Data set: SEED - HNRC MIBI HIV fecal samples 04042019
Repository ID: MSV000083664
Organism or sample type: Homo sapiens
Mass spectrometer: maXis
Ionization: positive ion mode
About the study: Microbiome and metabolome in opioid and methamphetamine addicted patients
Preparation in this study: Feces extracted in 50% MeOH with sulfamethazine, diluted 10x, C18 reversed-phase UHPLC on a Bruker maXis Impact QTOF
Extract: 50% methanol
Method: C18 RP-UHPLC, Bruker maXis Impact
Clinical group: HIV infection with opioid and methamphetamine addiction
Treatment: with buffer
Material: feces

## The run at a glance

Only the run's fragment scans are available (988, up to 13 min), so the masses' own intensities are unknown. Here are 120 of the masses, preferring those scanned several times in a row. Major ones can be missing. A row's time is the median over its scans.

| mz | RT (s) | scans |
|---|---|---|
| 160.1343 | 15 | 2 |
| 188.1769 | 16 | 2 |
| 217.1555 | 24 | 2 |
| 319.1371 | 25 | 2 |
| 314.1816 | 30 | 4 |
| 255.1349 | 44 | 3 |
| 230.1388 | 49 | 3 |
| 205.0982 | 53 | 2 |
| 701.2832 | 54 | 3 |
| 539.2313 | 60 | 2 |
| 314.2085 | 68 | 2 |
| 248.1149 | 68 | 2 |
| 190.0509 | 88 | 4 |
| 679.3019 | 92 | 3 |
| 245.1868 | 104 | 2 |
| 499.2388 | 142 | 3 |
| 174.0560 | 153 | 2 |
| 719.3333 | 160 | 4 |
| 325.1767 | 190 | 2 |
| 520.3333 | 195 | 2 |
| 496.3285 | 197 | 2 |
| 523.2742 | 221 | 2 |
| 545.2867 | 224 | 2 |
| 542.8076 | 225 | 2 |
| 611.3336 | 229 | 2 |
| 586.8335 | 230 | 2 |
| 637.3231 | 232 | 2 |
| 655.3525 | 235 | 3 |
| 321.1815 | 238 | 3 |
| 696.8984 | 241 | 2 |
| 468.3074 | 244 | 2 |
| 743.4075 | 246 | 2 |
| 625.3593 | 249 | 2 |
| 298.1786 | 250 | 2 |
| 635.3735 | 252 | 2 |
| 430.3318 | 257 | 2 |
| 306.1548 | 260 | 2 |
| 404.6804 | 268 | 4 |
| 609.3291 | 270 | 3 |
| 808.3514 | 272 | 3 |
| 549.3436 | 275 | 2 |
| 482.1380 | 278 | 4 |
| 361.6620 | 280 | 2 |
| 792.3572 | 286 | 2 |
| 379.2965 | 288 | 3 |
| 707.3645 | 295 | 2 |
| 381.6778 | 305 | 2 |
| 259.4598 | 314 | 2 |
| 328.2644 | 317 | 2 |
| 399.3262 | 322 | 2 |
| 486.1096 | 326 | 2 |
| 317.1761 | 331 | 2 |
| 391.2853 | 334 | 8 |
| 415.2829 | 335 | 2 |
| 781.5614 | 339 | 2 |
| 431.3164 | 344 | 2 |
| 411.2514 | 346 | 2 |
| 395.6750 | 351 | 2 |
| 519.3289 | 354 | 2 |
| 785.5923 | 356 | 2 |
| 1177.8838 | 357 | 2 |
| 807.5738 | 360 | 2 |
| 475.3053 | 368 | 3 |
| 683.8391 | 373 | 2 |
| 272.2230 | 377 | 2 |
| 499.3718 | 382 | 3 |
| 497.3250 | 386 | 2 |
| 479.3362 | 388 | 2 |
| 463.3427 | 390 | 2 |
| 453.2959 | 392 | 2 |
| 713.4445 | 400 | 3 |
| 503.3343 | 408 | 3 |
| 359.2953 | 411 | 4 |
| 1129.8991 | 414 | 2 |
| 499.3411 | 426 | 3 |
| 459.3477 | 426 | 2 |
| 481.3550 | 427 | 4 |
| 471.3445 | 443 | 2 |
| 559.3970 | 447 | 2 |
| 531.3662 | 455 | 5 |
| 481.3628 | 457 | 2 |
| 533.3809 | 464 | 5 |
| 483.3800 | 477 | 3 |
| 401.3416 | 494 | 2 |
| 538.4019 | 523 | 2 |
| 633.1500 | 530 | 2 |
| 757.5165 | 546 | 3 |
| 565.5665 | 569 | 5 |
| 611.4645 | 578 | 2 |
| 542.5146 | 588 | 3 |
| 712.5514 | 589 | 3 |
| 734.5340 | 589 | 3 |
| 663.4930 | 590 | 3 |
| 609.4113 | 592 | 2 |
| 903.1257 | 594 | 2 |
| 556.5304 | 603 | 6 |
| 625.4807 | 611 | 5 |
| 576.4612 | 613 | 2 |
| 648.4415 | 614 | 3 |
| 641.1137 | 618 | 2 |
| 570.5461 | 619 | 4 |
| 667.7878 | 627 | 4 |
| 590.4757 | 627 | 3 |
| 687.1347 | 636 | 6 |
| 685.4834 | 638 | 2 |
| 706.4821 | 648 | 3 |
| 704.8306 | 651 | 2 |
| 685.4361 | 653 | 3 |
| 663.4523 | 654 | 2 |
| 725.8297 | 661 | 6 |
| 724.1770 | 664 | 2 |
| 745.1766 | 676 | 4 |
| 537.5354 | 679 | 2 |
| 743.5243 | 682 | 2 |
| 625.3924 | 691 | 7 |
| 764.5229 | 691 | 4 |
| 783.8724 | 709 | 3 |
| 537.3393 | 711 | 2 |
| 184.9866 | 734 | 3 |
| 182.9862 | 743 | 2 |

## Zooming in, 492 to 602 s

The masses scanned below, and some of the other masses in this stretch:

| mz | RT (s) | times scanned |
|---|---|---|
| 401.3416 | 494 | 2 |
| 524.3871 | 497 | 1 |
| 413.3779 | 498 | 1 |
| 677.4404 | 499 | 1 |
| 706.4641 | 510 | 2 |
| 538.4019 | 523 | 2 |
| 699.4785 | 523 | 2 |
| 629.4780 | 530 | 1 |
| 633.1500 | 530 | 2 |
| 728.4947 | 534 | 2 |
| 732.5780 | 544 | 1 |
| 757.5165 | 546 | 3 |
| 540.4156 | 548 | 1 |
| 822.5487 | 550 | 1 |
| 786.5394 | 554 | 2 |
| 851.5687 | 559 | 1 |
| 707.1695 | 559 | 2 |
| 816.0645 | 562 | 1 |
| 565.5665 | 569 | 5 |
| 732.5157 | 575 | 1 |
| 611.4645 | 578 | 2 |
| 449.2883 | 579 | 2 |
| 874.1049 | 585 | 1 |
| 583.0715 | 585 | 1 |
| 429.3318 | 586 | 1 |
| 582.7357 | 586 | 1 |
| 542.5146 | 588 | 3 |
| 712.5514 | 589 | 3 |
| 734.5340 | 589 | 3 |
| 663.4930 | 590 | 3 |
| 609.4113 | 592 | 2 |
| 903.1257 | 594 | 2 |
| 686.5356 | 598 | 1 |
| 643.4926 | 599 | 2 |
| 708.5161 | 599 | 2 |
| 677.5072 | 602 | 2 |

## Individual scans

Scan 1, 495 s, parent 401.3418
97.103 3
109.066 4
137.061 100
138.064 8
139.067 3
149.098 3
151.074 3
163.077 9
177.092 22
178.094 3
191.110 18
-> Ion formula C27H45O2+; adduct and structure open. Likely class: Prenol lipids.
Annotated peaks: 191.110 C12H15O2+; 177.092 C11H13O2+; 163.077 C10H11O2+; 137.061 C8H9O2+; 109.066 C7H9O+

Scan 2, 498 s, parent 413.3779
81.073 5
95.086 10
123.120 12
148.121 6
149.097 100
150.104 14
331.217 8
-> Likely formula C29H48O ([M+H]+, ion C29H49O+).
Candidates for C29H48O [M+H]+, with the chance of each: CC(C)=CCCC(C)CCCC(C)CCCC1(C)CCc2c(C)cc(C)c(C)c2O1 (in silico): 0.10; none of these: 0.90
Annotated peaks: 149.097 C10H13O+; 95.086 C7H11+

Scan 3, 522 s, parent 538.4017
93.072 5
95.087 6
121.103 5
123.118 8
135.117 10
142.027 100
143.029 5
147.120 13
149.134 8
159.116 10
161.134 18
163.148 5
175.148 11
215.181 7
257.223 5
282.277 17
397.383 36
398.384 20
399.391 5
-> Likely formula C31H56NO4P ([M+H]+, ion C31H57NO4P+).
Annotated peaks: 398.384 C28H48N+; 397.383 C29H49+; 215.181 C16H23+; 175.148 C13H19+; 163.148 C12H19+; 161.134 C12H17+; 159.116 C12H15+; 149.134 C11H17+; 142.027 C2H9NO4P+; 135.117 C10H15+; 123.118 C9H15+; 121.103 C9H13+; 95.087 C7H11+; 93.072 C7H9+

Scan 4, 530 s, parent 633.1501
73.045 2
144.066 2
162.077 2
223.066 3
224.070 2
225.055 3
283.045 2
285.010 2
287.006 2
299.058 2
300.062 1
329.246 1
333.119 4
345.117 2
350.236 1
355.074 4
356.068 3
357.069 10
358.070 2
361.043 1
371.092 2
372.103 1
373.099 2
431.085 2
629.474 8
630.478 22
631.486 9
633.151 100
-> Tentative composition C27H30NaO16+. This scan alone may not settle the call.

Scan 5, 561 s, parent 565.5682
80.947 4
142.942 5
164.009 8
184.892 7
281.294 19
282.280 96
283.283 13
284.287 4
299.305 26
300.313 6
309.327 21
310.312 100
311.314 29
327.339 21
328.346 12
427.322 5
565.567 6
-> [M+H]+ of C36H72N2O2; probably N-[2-(hexadecanoylamino)ethyl]octadecanamide, CCCCCCCCCCCCCCCCCC(=O)NCCNC(=O)CCCCCCCCCCCCCCC or a near isomer. Likely class: Fatty Acyls.
Annotated peaks: 565.567 C36H73N2O2+ precursor; 327.339 C20H43N2O+; 310.312 C20H40NO+; 309.327 C20H41N2+; 299.305 C18H39N2O+; 282.280 C18H36NO+

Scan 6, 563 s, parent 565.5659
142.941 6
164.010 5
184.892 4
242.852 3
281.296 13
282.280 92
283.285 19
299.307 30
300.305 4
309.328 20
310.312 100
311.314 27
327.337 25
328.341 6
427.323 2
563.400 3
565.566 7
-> [M+H]+ of C36H72N2O2; probably N-[2-(hexadecanoylamino)ethyl]octadecanamide, CCCCCCCCCCCCCCCCCC(=O)NCCNC(=O)CCCCCCCCCCCCCCC or a near isomer.
Annotated peaks: 565.566 C36H73N2O2+ precursor; 327.337 C20H43N2O+; 310.312 C20H40NO+; 309.328 C20H41N2+; 299.307 C18H39N2O+; 282.280 C18H36NO+; 281.296 C18H37N2+

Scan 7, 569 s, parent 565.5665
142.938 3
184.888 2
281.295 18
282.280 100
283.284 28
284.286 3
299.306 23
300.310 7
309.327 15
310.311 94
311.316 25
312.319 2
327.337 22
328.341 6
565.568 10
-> [M+H]+ of C36H72N2O2; probably N-[2-(hexadecanoylamino)ethyl]octadecanamide, CCCCCCCCCCCCCCCCCC(=O)NCCNC(=O)CCCCCCCCCCCCCCC or a near isomer. Likely class: Fatty Acyls.
Annotated peaks: 565.568 C36H73N2O2+ precursor; 327.337 C20H43N2O+; 310.311 C20H40NO+; 309.327 C20H41N2+; 299.306 C18H39N2O+; 282.280 C18H36NO+; 281.295 C18H37N2+

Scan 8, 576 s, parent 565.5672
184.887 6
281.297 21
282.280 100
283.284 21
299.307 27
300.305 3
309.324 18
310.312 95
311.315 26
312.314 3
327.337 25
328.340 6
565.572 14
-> [M+H]+ of C36H72N2O2; probably N-[2-(hexadecanoylamino)ethyl]octadecanamide, CCCCCCCCCCCCCCCCCC(=O)NCCNC(=O)CCCCCCCCCCCCCCC or a near isomer.
Annotated peaks: 565.572 C36H73N2O2+ precursor; 327.337 C20H43N2O+; 310.312 C20H40NO+; 299.307 C18H39N2O+; 282.280 C18H36NO+; 281.297 C18H37N2+

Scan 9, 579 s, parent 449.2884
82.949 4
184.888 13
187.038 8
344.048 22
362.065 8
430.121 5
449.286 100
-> Ion formula C24H42NaO6+; adduct and structure open. Another ion of the same compound would help confirm this.

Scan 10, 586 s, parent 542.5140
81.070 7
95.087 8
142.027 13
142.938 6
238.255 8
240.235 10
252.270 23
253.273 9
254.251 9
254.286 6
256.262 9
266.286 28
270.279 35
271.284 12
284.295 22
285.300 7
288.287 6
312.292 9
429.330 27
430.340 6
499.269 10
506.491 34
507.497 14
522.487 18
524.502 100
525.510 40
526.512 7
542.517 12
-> Ion formula C33H68NO4+; adduct and structure open.

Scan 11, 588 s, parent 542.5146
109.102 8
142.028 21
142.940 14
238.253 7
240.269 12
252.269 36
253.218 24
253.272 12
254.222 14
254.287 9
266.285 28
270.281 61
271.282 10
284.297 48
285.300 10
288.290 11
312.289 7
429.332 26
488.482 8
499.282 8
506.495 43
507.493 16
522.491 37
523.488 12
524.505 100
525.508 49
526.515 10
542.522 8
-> Likely formula C33H67NO4 ([M+H]+, ion C33H68NO4+).
Annotated peaks: 542.522 C33H68NO4+ precursor; 524.505 C33H66NO3+ loss of H2O; 506.495 C33H64NO2+ loss of 2 H2O; 488.482 C33H62NO+ loss of 3 H2O; 312.289 C19H38NO2+; 288.290 C17H38NO2+; 284.297 C18H38NO+; 270.281 C17H36NO+; 266.285 C18H36N+; 254.287 C17H36N+; 253.218 C16H29O2+; 252.269 C17H34N+; 240.269 C16H34N+; 238.253 C16H32N+; 109.102 C8H13+

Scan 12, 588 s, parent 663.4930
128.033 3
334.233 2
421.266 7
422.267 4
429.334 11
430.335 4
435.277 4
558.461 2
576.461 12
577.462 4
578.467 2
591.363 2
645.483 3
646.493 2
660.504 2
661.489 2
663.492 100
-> [M+Na]+ of C36H68N2O7; a weak lead is Topostin D (D640), CCCCCCCCCCCCCC(CC(=O)NCC(=O)NC(CO)C(=O)O)OC(=O)CCCCCCCCCCCC(C)C or something close to it. This scan alone may not settle the call.
Annotated peaks: 645.483 C36H66N2NaO6+ loss of H2O; 558.461 C35H60NO4+; 435.277 C23H40NaO6+; 128.033 C3H7NNaO3+

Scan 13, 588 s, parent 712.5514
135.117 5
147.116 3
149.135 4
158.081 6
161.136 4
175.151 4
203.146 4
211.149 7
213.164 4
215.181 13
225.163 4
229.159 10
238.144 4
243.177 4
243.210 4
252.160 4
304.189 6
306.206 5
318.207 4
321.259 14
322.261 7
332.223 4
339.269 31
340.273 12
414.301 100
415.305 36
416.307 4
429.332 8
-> Ion formula C44H74NO6+; adduct and structure open.
Annotated peaks: 339.269 C24H35O+; 322.261 C16H36NO5+; 321.259 C24H33+; 243.177 C17H23O+; 229.159 C16H21O+; 215.181 C16H23+; 211.149 C16H19+; 203.146 C14H19O+; 175.151 C13H19+; 158.081 C7H12NO3+; 135.117 C10H15+

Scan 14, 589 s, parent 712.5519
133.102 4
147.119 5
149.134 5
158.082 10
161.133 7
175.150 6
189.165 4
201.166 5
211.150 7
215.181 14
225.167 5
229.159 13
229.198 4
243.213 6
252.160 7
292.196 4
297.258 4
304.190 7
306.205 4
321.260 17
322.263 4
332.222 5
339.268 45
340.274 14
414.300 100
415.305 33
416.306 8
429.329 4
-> [M+H]+ of C44H73NO6; a weak lead is CCCCCC=CCC=CCCCCCCCC(=O)OC1CCC2(C)C(CCC3C2CC(O)C2(C)C(C(C)CCC(=O)NCC(=O)O)CCC32)C1 or something close to it. Likely class: Steroids and steroid derivatives.
Annotated peaks: 339.268 C24H35O+; 332.222 C20H30NO3+; 321.260 C24H33+; 292.196 C17H26NO3+; 252.160 C14H22NO3+; 243.213 C18H27+; 229.198 C17H25+; 229.159 C16H21O+; 225.167 C17H21+; 215.181 C16H23+; 211.150 C16H19+; 201.166 C15H21+; 175.150 C13H19+; 161.133 C12H17+; 158.082 C7H12NO3+; 149.134 C11H17+; 147.119 C11H15+

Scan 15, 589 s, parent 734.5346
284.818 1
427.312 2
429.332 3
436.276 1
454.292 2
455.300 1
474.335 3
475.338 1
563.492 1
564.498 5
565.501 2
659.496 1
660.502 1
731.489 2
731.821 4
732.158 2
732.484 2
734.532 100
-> Elutes with scan 14, and together they fit one molecule, C44H73NO6, as [M+H]+ there and [M+Na]+ here. So this ion is probably C44H73NNaO6+.

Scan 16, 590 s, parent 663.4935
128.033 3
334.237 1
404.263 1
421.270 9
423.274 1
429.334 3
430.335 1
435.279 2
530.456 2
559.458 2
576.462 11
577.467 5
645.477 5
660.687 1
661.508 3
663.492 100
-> [M+Na]+ of C36H68N2O7; a weak lead is Topostin D (D640), CCCCCCCCCCCCCC(CC(=O)NCC(=O)NC(CO)C(=O)O)OC(=O)CCCCCCCCCCCC(C)C or something close to it. Likely class: Carboxylic acids and derivatives.
Annotated peaks: 663.492 C36H68N2NaO7+ precursor; 559.458 C32H63O7+; 435.279 C23H40NaO6+; 421.270 C21H38N2NaO5+; 128.033 C3H7NNaO3+

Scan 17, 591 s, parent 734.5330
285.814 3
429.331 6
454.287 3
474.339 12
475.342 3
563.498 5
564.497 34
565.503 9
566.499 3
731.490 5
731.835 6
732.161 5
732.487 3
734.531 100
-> Elutes with scan 14, and together they fit one molecule, C44H73NO6, as [M+H]+ there and [M+Na]+ here. So this ion is probably C44H73NNaO6+.
Candidates for C44H73NO6 [M+Na]+, with the chance of each: CCCCCC=CCC=CCCCCCCCC(=O)OC1CCC2(C)C(CCC3C2CC(O)C2(C)C(C(C)CCC(=O)NCC(=O)O)CCC32)C1: 0.39; CCCCCC=CCC=CCCCCCCCC(=O)OC1CCC2(C)C(C1)CC(O)C1C2CCC2(C)C(C(C)CCC(=O)NCC(=O)O)CCC12 (in silico): 0.05; none of these: 0.56
Annotated peaks: 734.531 C44H73NNaO6+ precursor; 564.497 C33H67NNaO4+; 474.339 C30H45NNaO2+

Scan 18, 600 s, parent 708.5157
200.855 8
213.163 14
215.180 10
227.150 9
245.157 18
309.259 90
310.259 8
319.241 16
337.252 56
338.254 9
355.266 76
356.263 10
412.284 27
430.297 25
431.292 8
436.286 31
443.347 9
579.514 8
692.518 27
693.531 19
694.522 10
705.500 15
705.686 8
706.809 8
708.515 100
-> Likely formula C42H71NO6 ([M+Na]+, ion C42H71NNaO6+). Another ion of the same compound would help confirm this.
Annotated peaks: 708.515 C42H71NNaO6+ precursor; 436.286 C26H39NNaO3+; 431.292 C28H40NaO2+; 356.263 C23H34NO2+; 245.157 C16H21O2+

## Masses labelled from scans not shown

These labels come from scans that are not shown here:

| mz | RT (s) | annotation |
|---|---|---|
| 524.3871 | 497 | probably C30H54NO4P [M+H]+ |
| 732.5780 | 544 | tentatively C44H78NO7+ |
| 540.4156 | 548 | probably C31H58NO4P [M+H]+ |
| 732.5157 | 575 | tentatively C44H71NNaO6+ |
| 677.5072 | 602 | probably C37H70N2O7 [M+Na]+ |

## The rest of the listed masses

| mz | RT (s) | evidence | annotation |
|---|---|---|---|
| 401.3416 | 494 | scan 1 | C27H45O2+ |
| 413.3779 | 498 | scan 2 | probably C29H48O [M+H]+ |
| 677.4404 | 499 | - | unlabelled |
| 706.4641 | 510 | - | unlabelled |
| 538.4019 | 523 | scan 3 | probably C31H56NO4P [M+H]+ |
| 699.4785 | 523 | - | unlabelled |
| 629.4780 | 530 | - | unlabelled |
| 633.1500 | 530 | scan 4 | tentatively C27H30NaO16+ |
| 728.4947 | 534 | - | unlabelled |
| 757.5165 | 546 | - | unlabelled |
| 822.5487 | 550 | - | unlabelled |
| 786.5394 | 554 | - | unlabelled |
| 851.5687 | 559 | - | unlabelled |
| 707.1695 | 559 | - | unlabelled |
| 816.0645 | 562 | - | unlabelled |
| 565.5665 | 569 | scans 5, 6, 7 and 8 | likely N-[2-(hexadecanoylamino)ethyl]octadecanamide or an isomer, C36H72N2O2 [M+H]+, usually a lab contaminant |
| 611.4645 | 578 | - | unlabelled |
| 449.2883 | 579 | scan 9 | probably C24H42NaO6+ |
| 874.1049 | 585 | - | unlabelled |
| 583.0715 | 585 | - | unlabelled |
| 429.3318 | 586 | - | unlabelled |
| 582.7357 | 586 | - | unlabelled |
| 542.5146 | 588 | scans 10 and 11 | probably C33H67NO4 [M+H]+ |
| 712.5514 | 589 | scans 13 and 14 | tentatively CCCCCC=CCC=CCCCCCCCC(=O)OC1CCC2(C)C(CCC3C2CC(O)C2(C)C(C(C)CCC(=O)NCC(=O)O)CCC32)C1 or an isomer, C44H73NO6 [M+H]+ |
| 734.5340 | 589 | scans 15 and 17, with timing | probably [M+Na]+ of the molecule that gives 712.5514 (C44H73NO6) |
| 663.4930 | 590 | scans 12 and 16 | tentatively Topostin D (D640) or an isomer, C36H68N2O7 [M+Na]+ |
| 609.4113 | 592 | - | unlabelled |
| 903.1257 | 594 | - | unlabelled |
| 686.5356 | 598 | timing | probably [M+H]+ of the molecule that gives 708.5161 (C42H71NO6) |
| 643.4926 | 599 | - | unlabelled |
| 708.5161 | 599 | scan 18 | probably C42H71NO6 [M+Na]+ |

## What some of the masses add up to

- At 589 s, 2 masses probably come from one molecule, tentatively CCCCCC=CCC=CCCCCCCCC(=O)OC1CCC2(C)C(CCC3C2CC(O)C2(C)C(C(C)CCC(=O)NCC(=O)O)CCC32)C1 or an isomer (C44H73NO6): 712.5514 [M+H]+ and 734.5340 [M+Na]+.
- At 599 s, 2 masses probably come from one molecule, C42H71NO6: 708.5161 [M+Na]+ and 686.5356 [M+H]+.